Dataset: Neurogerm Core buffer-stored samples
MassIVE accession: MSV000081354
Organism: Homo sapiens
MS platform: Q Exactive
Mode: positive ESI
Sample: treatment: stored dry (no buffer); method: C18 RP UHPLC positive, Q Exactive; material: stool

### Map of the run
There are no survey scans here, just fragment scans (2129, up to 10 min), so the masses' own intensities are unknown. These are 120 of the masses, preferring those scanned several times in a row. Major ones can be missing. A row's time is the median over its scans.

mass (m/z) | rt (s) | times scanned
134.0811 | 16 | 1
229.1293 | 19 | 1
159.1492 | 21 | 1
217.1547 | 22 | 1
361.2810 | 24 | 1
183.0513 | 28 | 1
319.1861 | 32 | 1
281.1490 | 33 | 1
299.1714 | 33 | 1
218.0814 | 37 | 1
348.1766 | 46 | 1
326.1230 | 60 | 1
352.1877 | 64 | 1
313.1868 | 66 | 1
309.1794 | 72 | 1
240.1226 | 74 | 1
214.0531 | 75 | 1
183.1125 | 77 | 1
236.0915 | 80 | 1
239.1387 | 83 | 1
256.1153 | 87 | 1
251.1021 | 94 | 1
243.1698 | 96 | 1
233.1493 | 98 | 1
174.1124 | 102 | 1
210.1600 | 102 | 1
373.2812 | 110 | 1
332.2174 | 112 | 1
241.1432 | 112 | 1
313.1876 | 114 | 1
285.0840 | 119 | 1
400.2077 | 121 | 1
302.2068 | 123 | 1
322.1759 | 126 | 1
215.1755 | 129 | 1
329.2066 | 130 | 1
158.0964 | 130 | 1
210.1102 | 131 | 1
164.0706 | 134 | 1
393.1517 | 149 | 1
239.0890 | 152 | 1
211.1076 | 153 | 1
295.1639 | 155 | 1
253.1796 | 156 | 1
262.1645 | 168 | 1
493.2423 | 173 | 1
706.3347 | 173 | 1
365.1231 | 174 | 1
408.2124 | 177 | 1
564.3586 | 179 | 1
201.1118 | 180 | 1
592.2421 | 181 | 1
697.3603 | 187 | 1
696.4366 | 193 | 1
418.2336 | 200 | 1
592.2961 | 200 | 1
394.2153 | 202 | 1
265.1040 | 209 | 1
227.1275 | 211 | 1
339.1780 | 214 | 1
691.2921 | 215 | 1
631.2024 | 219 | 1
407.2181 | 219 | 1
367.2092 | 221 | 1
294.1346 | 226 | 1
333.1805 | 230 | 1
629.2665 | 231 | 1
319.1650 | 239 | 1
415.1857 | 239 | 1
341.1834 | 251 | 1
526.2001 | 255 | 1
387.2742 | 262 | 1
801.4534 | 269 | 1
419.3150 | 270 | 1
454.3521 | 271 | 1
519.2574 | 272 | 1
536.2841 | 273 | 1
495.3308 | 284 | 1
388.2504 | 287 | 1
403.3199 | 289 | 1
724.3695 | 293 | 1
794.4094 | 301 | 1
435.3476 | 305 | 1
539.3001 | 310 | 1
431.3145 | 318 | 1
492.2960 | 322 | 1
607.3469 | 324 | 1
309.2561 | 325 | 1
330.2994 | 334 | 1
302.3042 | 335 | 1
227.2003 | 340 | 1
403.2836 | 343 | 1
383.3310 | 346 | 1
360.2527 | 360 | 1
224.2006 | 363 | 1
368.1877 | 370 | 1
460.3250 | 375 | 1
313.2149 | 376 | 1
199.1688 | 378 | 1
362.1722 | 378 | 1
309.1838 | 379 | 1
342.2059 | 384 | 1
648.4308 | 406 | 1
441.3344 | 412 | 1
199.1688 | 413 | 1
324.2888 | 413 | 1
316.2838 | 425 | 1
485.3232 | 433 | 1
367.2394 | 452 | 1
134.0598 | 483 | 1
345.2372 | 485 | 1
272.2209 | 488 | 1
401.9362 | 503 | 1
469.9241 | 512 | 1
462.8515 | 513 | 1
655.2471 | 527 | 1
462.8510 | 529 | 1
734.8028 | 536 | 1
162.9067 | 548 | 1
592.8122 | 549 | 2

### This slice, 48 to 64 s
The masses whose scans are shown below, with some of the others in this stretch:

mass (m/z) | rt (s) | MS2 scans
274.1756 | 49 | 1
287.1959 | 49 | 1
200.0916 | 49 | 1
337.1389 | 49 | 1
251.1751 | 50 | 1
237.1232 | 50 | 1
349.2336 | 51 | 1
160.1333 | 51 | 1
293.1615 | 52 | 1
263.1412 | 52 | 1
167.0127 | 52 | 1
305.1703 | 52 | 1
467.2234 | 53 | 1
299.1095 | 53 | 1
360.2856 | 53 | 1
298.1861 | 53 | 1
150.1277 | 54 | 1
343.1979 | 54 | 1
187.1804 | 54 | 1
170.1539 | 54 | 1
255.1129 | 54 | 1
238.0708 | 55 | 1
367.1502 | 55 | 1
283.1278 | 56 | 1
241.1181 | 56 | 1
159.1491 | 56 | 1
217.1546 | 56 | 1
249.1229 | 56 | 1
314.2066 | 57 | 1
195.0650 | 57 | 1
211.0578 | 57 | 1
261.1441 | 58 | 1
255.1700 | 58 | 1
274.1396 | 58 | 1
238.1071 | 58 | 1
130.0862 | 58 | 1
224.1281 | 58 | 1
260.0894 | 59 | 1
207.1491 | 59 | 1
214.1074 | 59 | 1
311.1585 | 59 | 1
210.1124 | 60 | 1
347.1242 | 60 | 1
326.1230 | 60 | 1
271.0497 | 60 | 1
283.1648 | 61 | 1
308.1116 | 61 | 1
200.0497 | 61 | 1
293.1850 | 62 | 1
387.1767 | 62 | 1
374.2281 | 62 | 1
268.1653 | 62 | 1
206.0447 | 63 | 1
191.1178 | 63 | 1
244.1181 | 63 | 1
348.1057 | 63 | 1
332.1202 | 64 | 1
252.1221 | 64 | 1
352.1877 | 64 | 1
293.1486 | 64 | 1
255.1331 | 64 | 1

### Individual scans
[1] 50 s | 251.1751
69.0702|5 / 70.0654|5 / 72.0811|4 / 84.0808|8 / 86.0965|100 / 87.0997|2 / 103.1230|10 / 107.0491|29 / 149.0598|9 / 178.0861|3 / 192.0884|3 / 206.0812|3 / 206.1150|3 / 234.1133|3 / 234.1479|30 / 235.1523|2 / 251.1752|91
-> Ion C14H23N2O2+, likely [M+H]+ of C14H22N2O2; structure open. Confidence 0.89.
Peak formulas, by exact mass:
- 69.0702 = C5H9+
- 70.0654 = C4H8N+
- 72.0811 = C4H10N+
- 84.0808 = C5H10N+
- 86.0965 = C5H12N+
- 103.1230 = C5H15N2+
- 107.0491 = C7H7O+
- 149.0598 = C9H9O2+
- 234.1479 = C14H20NO2+ loss of NH3
- 251.1752 = precursor
Chance of each structure for C14H22N2O2 [M+H]+:
- 0.22 NCCCCCNC(=O)CCc1ccc(O)cc1 (in silico)
- 0.78 something else

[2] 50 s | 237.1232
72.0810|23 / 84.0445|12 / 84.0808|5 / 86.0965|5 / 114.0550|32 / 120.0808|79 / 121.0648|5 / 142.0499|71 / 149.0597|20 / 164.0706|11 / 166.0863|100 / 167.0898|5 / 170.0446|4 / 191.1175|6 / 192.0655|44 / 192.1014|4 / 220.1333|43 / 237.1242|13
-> [M+H]+ of C12H16N2O3; a weak lead is Ala-phe, CC(N)C(=O)NC(Cc1ccccc1)C(=O)O or something close to it. Confidence 0.51. Likely class: Carboxylic acids and derivatives.
Peak formulas, by exact mass:
- 72.0810 = C4H10N+
- 84.0445 = C4H6NO+
- 84.0808 = C5H10N+
- 86.0965 = C5H12N+
- 114.0550 = C5H8NO2+
- 120.0808 = C8H10N+
- 121.0648 = C8H9O+
- 142.0499 = C6H8NO3+ loss of C6H9N
- 149.0597 = C9H9O2+ loss of C3H8N2O
- 164.0706 = C9H10NO2+ loss of C3H7NO
- 166.0863 = C9H12NO2+ loss of C3H5NO
- 191.1175 = C11H15N2O+ loss of CH2O2
- 192.0655 = C10H10NO3+ loss of C2H7N
- 192.1014 = C11H14NO2+ loss of CH3NO
- 237.1242 = precursor
Chance of each structure for C12H16N2O3 [M+H]+:
- 0.10 Ala-phe, CC(N)C(=O)NC(Cc1ccccc1)C(=O)O
- 0.90 something else

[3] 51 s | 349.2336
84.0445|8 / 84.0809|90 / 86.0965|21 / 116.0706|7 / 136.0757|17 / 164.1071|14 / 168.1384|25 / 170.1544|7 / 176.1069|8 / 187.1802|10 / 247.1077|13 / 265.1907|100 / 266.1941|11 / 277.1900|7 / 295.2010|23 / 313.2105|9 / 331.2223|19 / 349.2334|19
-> Ion C16H33N2O6+, likely [M+H]+ of C16H32N2O6; structure open. Confidence 0.82.
Peak formulas, by exact mass:
- 84.0445 = C4H6NO+
- 84.0809 = C5H10N+
- 86.0965 = C5H12N+
- 116.0706 = C5H10NO2+
- 136.0757 = C8H10NO+
- 164.1071 = C10H14NO+
- 168.1384 = C10H18NO+
- 170.1544 = C10H20NO+
- 176.1069 = C11H14NO+
- 187.1802 = C10H23N2O+
- 265.1907 = C15H25N2O2+
- 277.1900 = C16H25N2O2+
- 295.2010 = C16H27N2O3+ loss of 3 H2O
- 313.2105 = C16H29N2O4+ loss of 2 H2O
- 331.2223 = C16H31N2O5+ loss of H2O
- 349.2334 = precursor

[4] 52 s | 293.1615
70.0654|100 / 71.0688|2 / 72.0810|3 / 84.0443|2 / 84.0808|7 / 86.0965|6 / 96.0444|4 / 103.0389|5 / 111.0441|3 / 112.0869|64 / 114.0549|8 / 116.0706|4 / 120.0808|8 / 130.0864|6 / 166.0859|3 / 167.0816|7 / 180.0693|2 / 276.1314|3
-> Ion formula probably C14H21N4O3+. Confidence 0.58.
Peak formulas, by exact mass:
- 70.0654 = C4H8N+
- 84.0808 = C5H10N+
- 86.0965 = C5H12N+
- 96.0444 = C5H6NO+
- 103.0389 = C4H7O3+
- 112.0869 = C5H10N3+
- 114.0549 = C5H8NO2+
- 120.0808 = C8H10N+
- 130.0864 = C6H12NO2+
- 167.0816 = C8H11N2O2+

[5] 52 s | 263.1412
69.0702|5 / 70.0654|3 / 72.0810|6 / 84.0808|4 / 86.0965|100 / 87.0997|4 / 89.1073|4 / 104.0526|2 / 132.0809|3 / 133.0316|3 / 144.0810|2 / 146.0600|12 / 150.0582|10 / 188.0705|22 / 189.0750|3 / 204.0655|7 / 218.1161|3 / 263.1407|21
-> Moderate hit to H-Ile-Met-OH, CCC(C)C(N)C(=O)NC(CCSC)C(=O)O; C11H22N2O3S as [M+H]+. The formula is firmer than the structure. The spectrum does not separate it from Leu-met (CSCCC(NC(=O)C(N)CC(C)C)C(=O)O). Belongs to Carboxylic acids and derivatives.
Peak formulas, by exact mass:
- 69.0702 = C5H9+
- 70.0654 = C4H8N+
- 72.0810 = C4H10N+
- 84.0808 = C5H10N+
- 86.0965 = C5H12N+
- 104.0526 = C4H10NS+
- 132.0809 = C9H10N+
- 133.0316 = C5H9O2S+
- 144.0810 = C10H10N+
- 150.0582 = C5H12NO2S+
- 263.1407 = precursor

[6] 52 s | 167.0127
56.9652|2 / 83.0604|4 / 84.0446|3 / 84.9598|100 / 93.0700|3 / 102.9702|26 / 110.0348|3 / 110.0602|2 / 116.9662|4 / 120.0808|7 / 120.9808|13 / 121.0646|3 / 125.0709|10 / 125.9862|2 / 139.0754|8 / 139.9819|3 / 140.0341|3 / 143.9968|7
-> Reads as calcium adduct ion (CaC5H7N2O2+). Confidence 0.83.

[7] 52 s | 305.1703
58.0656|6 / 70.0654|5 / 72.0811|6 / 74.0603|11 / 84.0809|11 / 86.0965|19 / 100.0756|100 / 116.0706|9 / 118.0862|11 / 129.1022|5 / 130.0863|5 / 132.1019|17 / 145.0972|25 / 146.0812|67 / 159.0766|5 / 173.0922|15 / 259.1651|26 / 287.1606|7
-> Ion C13H25N2O6+, likely [M+H]+ of C13H24N2O6; structure open. Confidence 0.97. Likely class: Carboxylic acids and derivatives.
Peak formulas, by exact mass:
- 58.0656 = C3H8N+
- 70.0654 = C4H8N+
- 72.0811 = C4H10N+
- 74.0603 = C3H8NO+
- 84.0809 = C5H10N+
- 86.0965 = C5H12N+
- 100.0756 = C5H10NO+
- 116.0706 = C5H10NO2+
- 118.0862 = C5H12NO2+
- 129.1022 = C6H13N2O+
- 130.0863 = C6H12NO2+
- 132.1019 = C6H14NO2+
- 145.0972 = C6H13N2O2+
- 146.0812 = C6H12NO3+
- 159.0766 = C6H11N2O3+
- 173.0922 = C7H13N2O3+
- 259.1651 = C12H23N2O4+ loss of CH2O2
- 287.1606 = C13H23N2O5+ loss of H2O
Chance of each structure for C13H24N2O6 [M+H]+:
- 0.05 CCC(C)C(NC(=O)C(NC(C)C(=O)O)C(C)O)C(=O)O (in silico)
- 0.05 CCC(C)C(NC(=O)C(C)NC(C(=O)O)C(C)O)C(=O)O (in silico)
- 0.90 something else

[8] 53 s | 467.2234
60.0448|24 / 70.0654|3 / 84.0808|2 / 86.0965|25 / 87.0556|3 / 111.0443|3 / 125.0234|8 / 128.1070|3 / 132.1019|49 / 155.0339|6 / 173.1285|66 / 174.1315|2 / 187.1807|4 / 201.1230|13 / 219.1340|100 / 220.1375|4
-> Candidate ion formulas, none certain: C19H35N2O11+, score 0.58. Top candidate: [M+H]+ of C19H34N2O11. Under C19H35N2O11+: fragment formulas: 219.1340 C9H19N2O4+, 201.1230 C9H17N2O3+, 173.1285 C8H17N2O2+, 155.0339 C7H7O4+, 132.1019 C6H14NO2+, 125.0234 C6H5O3+, 86.0965 C5H12N+, 60.0448 C2H6NO+. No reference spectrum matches.

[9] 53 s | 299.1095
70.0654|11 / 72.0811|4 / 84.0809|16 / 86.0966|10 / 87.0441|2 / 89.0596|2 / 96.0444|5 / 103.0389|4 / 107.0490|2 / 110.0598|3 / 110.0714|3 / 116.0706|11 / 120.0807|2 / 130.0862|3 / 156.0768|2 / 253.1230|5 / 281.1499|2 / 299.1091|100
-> Small ions: 130.0862 C6H12NO2+, 120.0807 C8H10N+, 116.0706 C5H10NO2+, 103.0389 C4H7O3+, 96.0444 C5H6NO+, 89.0596 C4H9O2+, 87.0441 C4H7O2+, 86.0966 C5H12N+, 84.0809 C5H10N+, 72.0811 C4H10N+, 70.0654 C4H8N+. No formula scored well. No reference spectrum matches.

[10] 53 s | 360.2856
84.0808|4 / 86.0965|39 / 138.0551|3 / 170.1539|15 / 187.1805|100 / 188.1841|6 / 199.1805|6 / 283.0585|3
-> Candidate ion formulas, none certain: C18H38N3O4+, score 0.69. Under C18H38N3O4+: fragment formulas: 199.1805 C11H23N2O+, 187.1805 C10H23N2O+, 170.1539 C10H20NO+, 86.0965 C5H12N+. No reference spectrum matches.

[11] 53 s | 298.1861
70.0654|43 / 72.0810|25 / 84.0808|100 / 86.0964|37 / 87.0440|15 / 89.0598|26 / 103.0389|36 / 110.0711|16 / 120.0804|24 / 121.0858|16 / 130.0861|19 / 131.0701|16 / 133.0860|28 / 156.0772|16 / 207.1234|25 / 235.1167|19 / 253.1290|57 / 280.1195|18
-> The ion is C12H28NO7+. A better scan would help confirm this. Confidence 0.95.
Peak formulas, by exact mass:
- 87.0440 = C4H7O2+
- 89.0598 = C4H9O2+
- 103.0389 = C4H7O3+
- 121.0858 = C5H13O3+
- 131.0701 = C6H11O3+
- 133.0860 = C6H13O3+
- 207.1234 = C9H19O5+ loss of C3H9NO2
- 235.1167 = C10H19O6+
- 253.1290 = C10H21O7+ loss of C2H7N

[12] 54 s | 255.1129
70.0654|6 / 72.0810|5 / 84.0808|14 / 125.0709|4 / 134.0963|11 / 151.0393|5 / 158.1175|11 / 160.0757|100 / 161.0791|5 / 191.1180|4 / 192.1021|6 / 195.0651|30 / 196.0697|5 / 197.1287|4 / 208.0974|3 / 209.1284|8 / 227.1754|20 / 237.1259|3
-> Small ions: 134.0963 C9H12N+, 84.0808 C5H10N+, 72.0810 C4H10N+, 70.0654 C4H8N+. Candidate ion formulas, none certain: C15H15N2O2+, score 0.14. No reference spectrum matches.

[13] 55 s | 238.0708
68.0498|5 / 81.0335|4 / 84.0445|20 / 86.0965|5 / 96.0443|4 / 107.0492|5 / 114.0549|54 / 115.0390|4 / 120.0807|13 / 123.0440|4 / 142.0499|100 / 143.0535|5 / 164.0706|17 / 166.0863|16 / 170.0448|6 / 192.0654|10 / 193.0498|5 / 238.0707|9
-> The ion is C11H12NO5+. Confidence 1.00. Likely class: Carboxylic acids and derivatives.
Peak formulas, by exact mass:
- 68.0498 = C4H6N+
- 84.0445 = C4H6NO+
- 107.0492 = C7H7O+
- 114.0549 = C5H8NO2+
- 120.0807 = C8H10N+
- 123.0440 = C7H7O2+
- 142.0499 = C6H8NO3+ loss of C5H4O2
- 164.0706 = C9H10NO2+ loss of C2H2O3
- 166.0863 = C9H12NO2+ loss of C2O3
- 170.0448 = C7H8NO4+ loss of C4H4O
- 192.0654 = C10H10NO3+ loss of CH2O2
- 193.0498 = C10H9O4+ loss of CH3NO
- 238.0707 = precursor

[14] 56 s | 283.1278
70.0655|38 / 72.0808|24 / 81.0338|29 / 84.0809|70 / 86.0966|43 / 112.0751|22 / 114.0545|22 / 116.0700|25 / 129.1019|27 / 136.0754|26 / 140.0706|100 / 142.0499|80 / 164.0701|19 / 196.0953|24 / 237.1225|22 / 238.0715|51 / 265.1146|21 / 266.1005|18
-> Ion C13H19N2O5+, likely [M+H]+ of C13H18N2O5; structure open. Confidence 0.70.
Peak formulas, by exact mass:
- 70.0655 = C4H8N+
- 72.0808 = C4H10N+
- 81.0338 = C5H5O+
- 84.0809 = C5H10N+
- 86.0966 = C5H12N+
- 112.0751 = C6H10NO+
- 114.0545 = C5H8NO2+
- 116.0700 = C5H10NO2+
- 129.1019 = C6H13N2O+
- 136.0754 = C8H10NO+
- 140.0706 = C7H10NO2+
- 142.0499 = C6H8NO3+
- 164.0701 = C9H10NO2+
- 237.1225 = C12H17N2O3+ loss of CH2O2
- 238.0715 = C11H12NO5+ loss of C2H7N

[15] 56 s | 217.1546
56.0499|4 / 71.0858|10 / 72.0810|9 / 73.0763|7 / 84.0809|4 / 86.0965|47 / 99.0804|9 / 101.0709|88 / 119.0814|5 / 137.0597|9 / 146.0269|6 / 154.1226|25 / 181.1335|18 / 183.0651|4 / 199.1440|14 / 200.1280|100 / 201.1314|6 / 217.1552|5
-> Ion C10H21N2O3+, likely [M+H]+ of C10H20N2O3; structure open. Confidence 0.97. Likely class: Carboxylic acids and derivatives.
Peak formulas, by exact mass:
- 56.0499 = C3H6N+
- 71.0858 = C5H11+
- 72.0810 = C4H10N+
- 73.0763 = C3H9N2+
- 86.0965 = C5H12N+
- 99.0804 = C6H11O+
- 101.0709 = C4H9N2O+
- 119.0814 = C4H11N2O2+ loss of C6H10O
- 154.1226 = C9H16NO+ loss of CH5NO2
- 181.1335 = C10H17N2O+ loss of 2 H2O
- 199.1440 = C10H19N2O2+ loss of H2O
- 200.1280 = C10H18NO3+ loss of NH3
- 217.1552 = precursor
Chance of each structure for C10H20N2O3 [M+H]+:
- 0.21 CCCCCC(=O)NC(CCN)C(=O)O (in silico)
- 0.79 something else

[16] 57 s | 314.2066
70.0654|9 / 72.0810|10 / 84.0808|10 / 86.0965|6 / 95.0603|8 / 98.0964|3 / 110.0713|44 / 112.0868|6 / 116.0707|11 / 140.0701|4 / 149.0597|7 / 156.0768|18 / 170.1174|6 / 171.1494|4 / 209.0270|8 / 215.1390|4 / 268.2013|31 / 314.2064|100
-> The ion is C15H28N3O4+. Confidence 0.99. Likely class: Carboxylic acids and derivatives.
Peak formulas, by exact mass:
- 70.0654 = C4H8N+
- 72.0810 = C4H10N+
- 84.0808 = C5H10N+
- 86.0965 = C5H12N+
- 95.0603 = C5H7N2+
- 98.0964 = C6H12N+
- 110.0713 = C5H8N3+
- 112.0868 = C5H10N3+
- 116.0707 = C5H10NO2+
- 140.0701 = C7H10NO2+
- 149.0597 = C9H9O2+
- 156.0768 = C6H10N3O2+
- 170.1174 = C9H16NO2+
- 171.1494 = C9H19N2O+
- 215.1390 = C10H19N2O3+ loss of C5H9NO
- 268.2013 = C14H26N3O2+ loss of CH2O2
- 314.2064 = precursor

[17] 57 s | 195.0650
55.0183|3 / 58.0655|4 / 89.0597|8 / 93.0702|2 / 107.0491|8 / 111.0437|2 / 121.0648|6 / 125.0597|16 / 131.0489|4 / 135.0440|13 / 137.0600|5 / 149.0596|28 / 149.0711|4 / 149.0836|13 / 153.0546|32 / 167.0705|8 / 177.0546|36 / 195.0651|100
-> The ion is C10H11O4+. Confidence 1.00.
Peak formulas, by exact mass:
- 55.0183 = C3H3O+
- 93.0702 = C7H9+
- 107.0491 = C7H7O+ loss of C3H4O3
- 111.0437 = C6H7O2+ loss of C4H4O2
- 121.0648 = C8H9O+ loss of C2H2O3
- 125.0597 = C7H9O2+ loss of C3H2O2
- 131.0489 = C9H7O+ loss of CH2O2 + H2O
- 135.0440 = C8H7O2+ loss of C2H4O2
- 137.0600 = C8H9O2+ loss of C2H2O2
- 149.0596 = C9H9O2+ loss of CH2O2
- 153.0546 = C8H9O3+ loss of C2H2O
- 167.0705 = C9H11O3+ loss of CO
- 177.0546 = C10H9O3+ loss of H2O
- 195.0651 = precursor

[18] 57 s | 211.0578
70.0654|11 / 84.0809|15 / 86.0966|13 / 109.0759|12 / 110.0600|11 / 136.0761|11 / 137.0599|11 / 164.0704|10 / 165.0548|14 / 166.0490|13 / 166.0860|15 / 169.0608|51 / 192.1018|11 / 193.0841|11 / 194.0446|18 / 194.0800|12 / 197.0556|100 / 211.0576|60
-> Small ions: 169.0608 C7H9N2O3+. Candidate ion formulas, none certain: C9H8N4NaO+, score 0.13. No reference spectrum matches.

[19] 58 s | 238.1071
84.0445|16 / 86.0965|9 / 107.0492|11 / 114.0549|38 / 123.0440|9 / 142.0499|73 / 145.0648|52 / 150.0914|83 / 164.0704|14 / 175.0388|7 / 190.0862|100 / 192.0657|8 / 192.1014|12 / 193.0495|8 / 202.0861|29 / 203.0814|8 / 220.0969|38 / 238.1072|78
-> The ion is C12H16NO4+. Confidence 1.00.
Peak formulas, by exact mass:
- 84.0445 = C4H6NO+
- 86.0965 = C5H12N+
- 107.0492 = C7H7O+
- 114.0549 = C5H8NO2+
- 123.0440 = C7H7O2+
- 142.0499 = C6H8NO3+ loss of C6H8O
- 145.0648 = C10H9O+ loss of C2H7NO3
- 150.0914 = C9H12NO+ loss of C3H4O3
- 164.0704 = C9H10NO2+ loss of C3H6O2
- 175.0388 = C10H7O3+
- 190.0862 = C11H12NO2+ loss of CH4O2
- 192.0657 = C10H10NO3+ loss of C2H6O
- 192.1014 = C11H14NO2+ loss of CH2O2
- 193.0495 = C10H9O4+ loss of C2H7N
- 202.0861 = C12H12NO2+ loss of 2 H2O
- 220.0969 = C12H14NO3+ loss of H2O
- 238.1072 = precursor

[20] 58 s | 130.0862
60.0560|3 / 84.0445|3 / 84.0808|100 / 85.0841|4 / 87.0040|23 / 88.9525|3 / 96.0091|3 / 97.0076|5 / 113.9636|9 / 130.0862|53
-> Ion C6H12NO2+, likely [M+H]+ of C6H11NO2; structure open. Confidence 0.96. Likely class: Carboxylic acids and derivatives.
Peak formulas, by exact mass:
- 84.0808 = C5H10N+ loss of CH2O2
- 130.0862 = precursor
Chance of each structure for C6H11NO2 [M+H]+:
- 0.47 Pipecolic acid, O=C(O)C1CCCCN1
- 0.04 N-Methyl-L-proline, CN1CCCC1C(=O)O
- 0.49 something else

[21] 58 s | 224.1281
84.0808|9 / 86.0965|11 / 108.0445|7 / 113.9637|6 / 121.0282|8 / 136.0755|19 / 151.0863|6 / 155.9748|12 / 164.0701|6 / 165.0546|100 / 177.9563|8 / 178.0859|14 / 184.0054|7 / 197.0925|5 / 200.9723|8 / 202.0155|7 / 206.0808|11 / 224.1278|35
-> The ion is C12H18NO3+. Confidence 0.96.
Peak formulas, by exact mass:
- 84.0808 = C5H10N+
- 86.0965 = C5H12N+
- 108.0445 = C6H6NO+
- 121.0282 = C7H5O2+
- 136.0755 = C8H10NO+ loss of C4H8O2
- 164.0701 = C9H10NO2+ loss of C3H8O
- 165.0546 = C9H9O3+ loss of C3H9N
- 178.0859 = C10H12NO2+ loss of C2H6O
- 224.1278 = precursor

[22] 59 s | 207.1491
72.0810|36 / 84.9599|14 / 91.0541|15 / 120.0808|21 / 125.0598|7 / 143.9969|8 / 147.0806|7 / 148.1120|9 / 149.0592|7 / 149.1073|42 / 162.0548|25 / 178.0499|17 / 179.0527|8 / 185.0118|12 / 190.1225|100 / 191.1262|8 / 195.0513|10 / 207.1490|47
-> Ion C12H19N2O+, likely [M+H]+ of C12H18N2O; structure open. Confidence 0.90.
Peak formulas, by exact mass:
- 72.0810 = C4H10N+
- 91.0541 = C7H7+
- 120.0808 = C8H10N+ loss of C4H9NO
- 147.0806 = C10H11O+ loss of C2H8N2
- 148.1120 = C10H14N+ loss of C2H5NO
- 149.1073 = C9H13N2+ loss of C3H6O
- 190.1225 = C12H16NO+ loss of NH3
- 207.1490 = precursor
Chance of each structure for C12H18N2O [M+H]+:
- 0.22 N-(4-aminobutyl)-2-phenylacetamide, NCCCCNC(=O)Cc1ccccc1 (in silico)
- 0.78 something else

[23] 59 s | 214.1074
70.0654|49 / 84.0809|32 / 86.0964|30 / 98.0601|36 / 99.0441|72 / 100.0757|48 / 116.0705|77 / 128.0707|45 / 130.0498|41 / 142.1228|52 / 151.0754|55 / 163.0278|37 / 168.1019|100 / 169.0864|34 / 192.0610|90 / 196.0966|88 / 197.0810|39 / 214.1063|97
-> The ion is C10H16NO4+. Confidence 1.00.
Peak formulas, by exact mass:
- 70.0654 = C4H8N+
- 84.0809 = C5H10N+
- 86.0964 = C5H12N+
- 98.0601 = C5H8NO+
- 99.0441 = C5H7O2+
- 100.0757 = C5H10NO+
- 116.0705 = C5H10NO2+ loss of C5H6O2
- 128.0707 = C6H10NO2+ loss of C4H6O2
- 130.0498 = C5H8NO3+ loss of C5H8O
- 142.1228 = C8H16NO+ loss of C2O3
- 151.0754 = C9H11O2+ loss of CH5NO2
- 168.1019 = C9H14NO2+ loss of CH2O2
- 169.0864 = C9H13O3+ loss of CH3NO
- 196.0966 = C10H14NO3+ loss of H2O
- 197.0810 = C10H13O4+ loss of NH3
- 214.1063 = precursor

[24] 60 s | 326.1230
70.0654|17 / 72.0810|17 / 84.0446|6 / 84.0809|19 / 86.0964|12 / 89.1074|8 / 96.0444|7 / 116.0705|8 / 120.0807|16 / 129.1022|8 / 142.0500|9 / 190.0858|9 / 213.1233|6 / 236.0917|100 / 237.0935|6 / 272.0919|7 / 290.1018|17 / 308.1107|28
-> Ion C15H20NO7+, likely [M+H]+ of C15H19NO7; structure open. Confidence 0.82.
Peak formulas, by exact mass:
- 70.0654 = C4H8N+
- 72.0810 = C4H10N+
- 84.0446 = C4H6NO+
- 84.0809 = C5H10N+
- 86.0964 = C5H12N+
- 96.0444 = C5H6NO+
- 116.0705 = C5H10NO2+
- 120.0807 = C8H10N+
- 142.0500 = C6H8NO3+
- 190.0858 = C11H12NO2+
- 236.0917 = C12H14NO4+ loss of C3H6O3
- 272.0919 = C15H14NO4+ loss of 3 H2O
- 290.1018 = C15H16NO5+ loss of 2 H2O
Chance of each structure for C15H19NO7 [M+H]+:
- 0.21 O=C(O)C(Cc1ccccc1)N=CC1(O)OCC(O)C(O)C1O
- 0.04 O=C(O)CCCC(NC(Cc1ccc(O)cc1)C(=O)O)C(=O)O
- 0.75 something else

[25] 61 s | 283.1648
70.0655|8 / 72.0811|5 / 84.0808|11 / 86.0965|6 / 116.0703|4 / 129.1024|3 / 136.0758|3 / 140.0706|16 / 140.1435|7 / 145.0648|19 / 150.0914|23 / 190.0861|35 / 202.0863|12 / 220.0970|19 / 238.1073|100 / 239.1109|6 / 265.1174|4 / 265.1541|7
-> The ion is C14H23N2O4+. Confidence 0.97.
Peak formulas, by exact mass:
- 70.0655 = C4H8N+
- 72.0811 = C4H10N+
- 84.0808 = C5H10N+
- 86.0965 = C5H12N+
- 116.0703 = C5H10NO2+
- 140.0706 = C7H10NO2+
- 140.1435 = C9H18N+
- 145.0648 = C10H9O+
- 150.0914 = C9H12NO+
- 190.0861 = C11H12NO2+
- 202.0863 = C12H12NO2+
- 220.0970 = C12H14NO3+
- 238.1073 = C12H16NO4+ loss of C2H7N
- 265.1541 = C14H21N2O3+ loss of H2O

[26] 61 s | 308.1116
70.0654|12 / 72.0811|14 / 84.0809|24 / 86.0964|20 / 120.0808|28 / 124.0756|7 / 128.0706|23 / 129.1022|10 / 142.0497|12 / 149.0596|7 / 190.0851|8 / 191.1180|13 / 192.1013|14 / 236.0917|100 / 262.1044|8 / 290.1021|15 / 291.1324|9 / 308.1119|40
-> Comes out with scan 24, and together they fit one molecule, C15H19NO7, as [M+H]+ there and [M+H-H2O]+ here. That would make the ion C15H18NO6+.
Peak formulas, by exact mass:
- 70.0654 = C4H8N+
- 72.0811 = C4H10N+
- 84.0809 = C5H10N+
- 86.0964 = C5H12N+
- 120.0808 = C8H10N+
- 124.0756 = C7H10NO+
- 128.0706 = C6H10NO2+
- 142.0497 = C6H8NO3+
- 149.0596 = C9H9O2+
- 192.1013 = C11H14NO2+
- 236.0917 = C12H14NO4+ loss of C3H4O2
- 290.1021 = C15H16NO5+ loss of H2O
- 308.1119 = precursor

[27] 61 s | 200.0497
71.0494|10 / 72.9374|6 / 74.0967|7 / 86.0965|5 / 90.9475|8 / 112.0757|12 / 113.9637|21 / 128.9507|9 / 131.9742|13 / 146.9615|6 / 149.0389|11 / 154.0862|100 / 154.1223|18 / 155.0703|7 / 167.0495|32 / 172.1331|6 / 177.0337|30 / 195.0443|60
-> Small ions: 155.0703 C8H11O3+, 112.0757 C6H10NO+, 71.0494 C4H7O+. No formula scored well. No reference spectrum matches.

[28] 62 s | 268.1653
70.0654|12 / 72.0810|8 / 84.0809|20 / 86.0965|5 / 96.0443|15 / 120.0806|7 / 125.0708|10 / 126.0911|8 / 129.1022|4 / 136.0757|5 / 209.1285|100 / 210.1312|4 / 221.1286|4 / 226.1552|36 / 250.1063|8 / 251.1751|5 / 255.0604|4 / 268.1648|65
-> Ion formula probably C13H22N3O3+. Confidence 0.74.
Peak formulas, by exact mass:
- 70.0654 = C4H8N+
- 72.0810 = C4H10N+
- 84.0809 = C5H10N+
- 86.0965 = C5H12N+
- 96.0443 = C5H6NO+
- 120.0806 = C8H10N+
- 125.0708 = C6H9N2O+
- 126.0911 = C7H12NO+
- 129.1022 = C6H13N2O+
- 136.0757 = C8H10NO+
- 209.1285 = C11H17N2O2+ loss of C2H5NO
- 221.1286 = C12H17N2O2+ loss of CH5NO
- 226.1552 = C11H20N3O2+ loss of C2H2O
- 268.1648 = precursor

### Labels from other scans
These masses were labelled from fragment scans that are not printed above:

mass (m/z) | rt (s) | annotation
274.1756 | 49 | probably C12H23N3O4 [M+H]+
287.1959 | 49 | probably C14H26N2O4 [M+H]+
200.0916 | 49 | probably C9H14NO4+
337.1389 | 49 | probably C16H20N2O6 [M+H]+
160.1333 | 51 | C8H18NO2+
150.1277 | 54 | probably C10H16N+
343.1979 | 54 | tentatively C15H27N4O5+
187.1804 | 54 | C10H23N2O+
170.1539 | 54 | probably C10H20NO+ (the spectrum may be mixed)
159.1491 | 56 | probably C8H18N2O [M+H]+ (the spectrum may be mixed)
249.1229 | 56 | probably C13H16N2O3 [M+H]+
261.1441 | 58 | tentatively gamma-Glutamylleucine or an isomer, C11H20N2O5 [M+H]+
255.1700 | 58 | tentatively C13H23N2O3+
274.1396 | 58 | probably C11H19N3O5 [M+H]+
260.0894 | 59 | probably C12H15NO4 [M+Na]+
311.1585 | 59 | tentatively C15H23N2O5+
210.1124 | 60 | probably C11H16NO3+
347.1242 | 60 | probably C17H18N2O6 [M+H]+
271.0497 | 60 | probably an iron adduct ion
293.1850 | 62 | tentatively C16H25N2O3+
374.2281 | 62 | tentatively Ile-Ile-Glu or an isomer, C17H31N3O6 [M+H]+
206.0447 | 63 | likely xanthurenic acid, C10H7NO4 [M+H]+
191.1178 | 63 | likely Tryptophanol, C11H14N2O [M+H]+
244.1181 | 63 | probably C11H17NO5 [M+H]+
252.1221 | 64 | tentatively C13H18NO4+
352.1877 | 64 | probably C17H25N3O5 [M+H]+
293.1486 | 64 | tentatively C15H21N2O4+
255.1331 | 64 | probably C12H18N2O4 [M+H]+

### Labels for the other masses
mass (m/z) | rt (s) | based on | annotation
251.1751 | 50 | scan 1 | probably C14H22N2O2 [M+H]+
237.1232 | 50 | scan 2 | tentatively Ala-phe or an isomer, C12H16N2O3 [M+H]+
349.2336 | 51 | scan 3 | probably C16H32N2O6 [M+H]+
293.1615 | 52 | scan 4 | tentatively C14H21N4O3+
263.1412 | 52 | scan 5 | tentatively H-Ile-Met-OH or an isomer, C11H22N2O3S [M+H]+
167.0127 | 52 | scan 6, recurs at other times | probably a calcium adduct ion (perhaps background, or a peak's tail)
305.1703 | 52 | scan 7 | probably C13H24N2O6 [M+H]+
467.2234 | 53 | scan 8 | unknown
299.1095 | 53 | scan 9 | unknown
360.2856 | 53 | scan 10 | unknown
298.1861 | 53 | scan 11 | probably C12H28NO7+
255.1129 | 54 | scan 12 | unknown
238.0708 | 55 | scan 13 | C11H12NO5+
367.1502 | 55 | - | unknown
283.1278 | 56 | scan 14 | probably C13H18N2O5 [M+H]+
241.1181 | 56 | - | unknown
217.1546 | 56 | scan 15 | probably C10H20N2O3 [M+H]+
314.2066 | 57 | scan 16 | C15H28N3O4+
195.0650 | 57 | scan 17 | C10H11O4+
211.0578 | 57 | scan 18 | unknown
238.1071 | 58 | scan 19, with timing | probably [M+H]+ of the molecule that gives 260.0894 (C12H15NO4)
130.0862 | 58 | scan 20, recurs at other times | probably C6H11NO2 [M+H]+ (perhaps background, or a peak's tail)
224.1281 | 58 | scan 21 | C12H18NO3+
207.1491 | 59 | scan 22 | probably C12H18N2O [M+H]+
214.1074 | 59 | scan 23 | C10H16NO4+
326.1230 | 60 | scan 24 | probably C15H19NO7 [M+H]+
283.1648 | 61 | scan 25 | C14H23N2O4+
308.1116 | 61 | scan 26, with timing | probably [M+H-H2O]+ of the molecule that gives 326.1230 (C15H19NO7)
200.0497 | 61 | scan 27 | unknown
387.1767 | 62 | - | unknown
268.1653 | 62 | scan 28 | tentatively C13H22N3O3+
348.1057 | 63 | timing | probably [M+Na]+ of the molecule that gives 326.1230 (C15H19NO7)
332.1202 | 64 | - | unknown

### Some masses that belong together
- At 59 s, 2 masses probably come from one molecule, C12H15NO4: 260.0894 [M+Na]+ and 238.1071 [M+H]+.
- At 60 s, 3 masses probably come from one molecule, C15H19NO7: 326.1230 [M+H]+, 348.1057 [M+Na]+ and 308.1116 [M+H-H2O]+.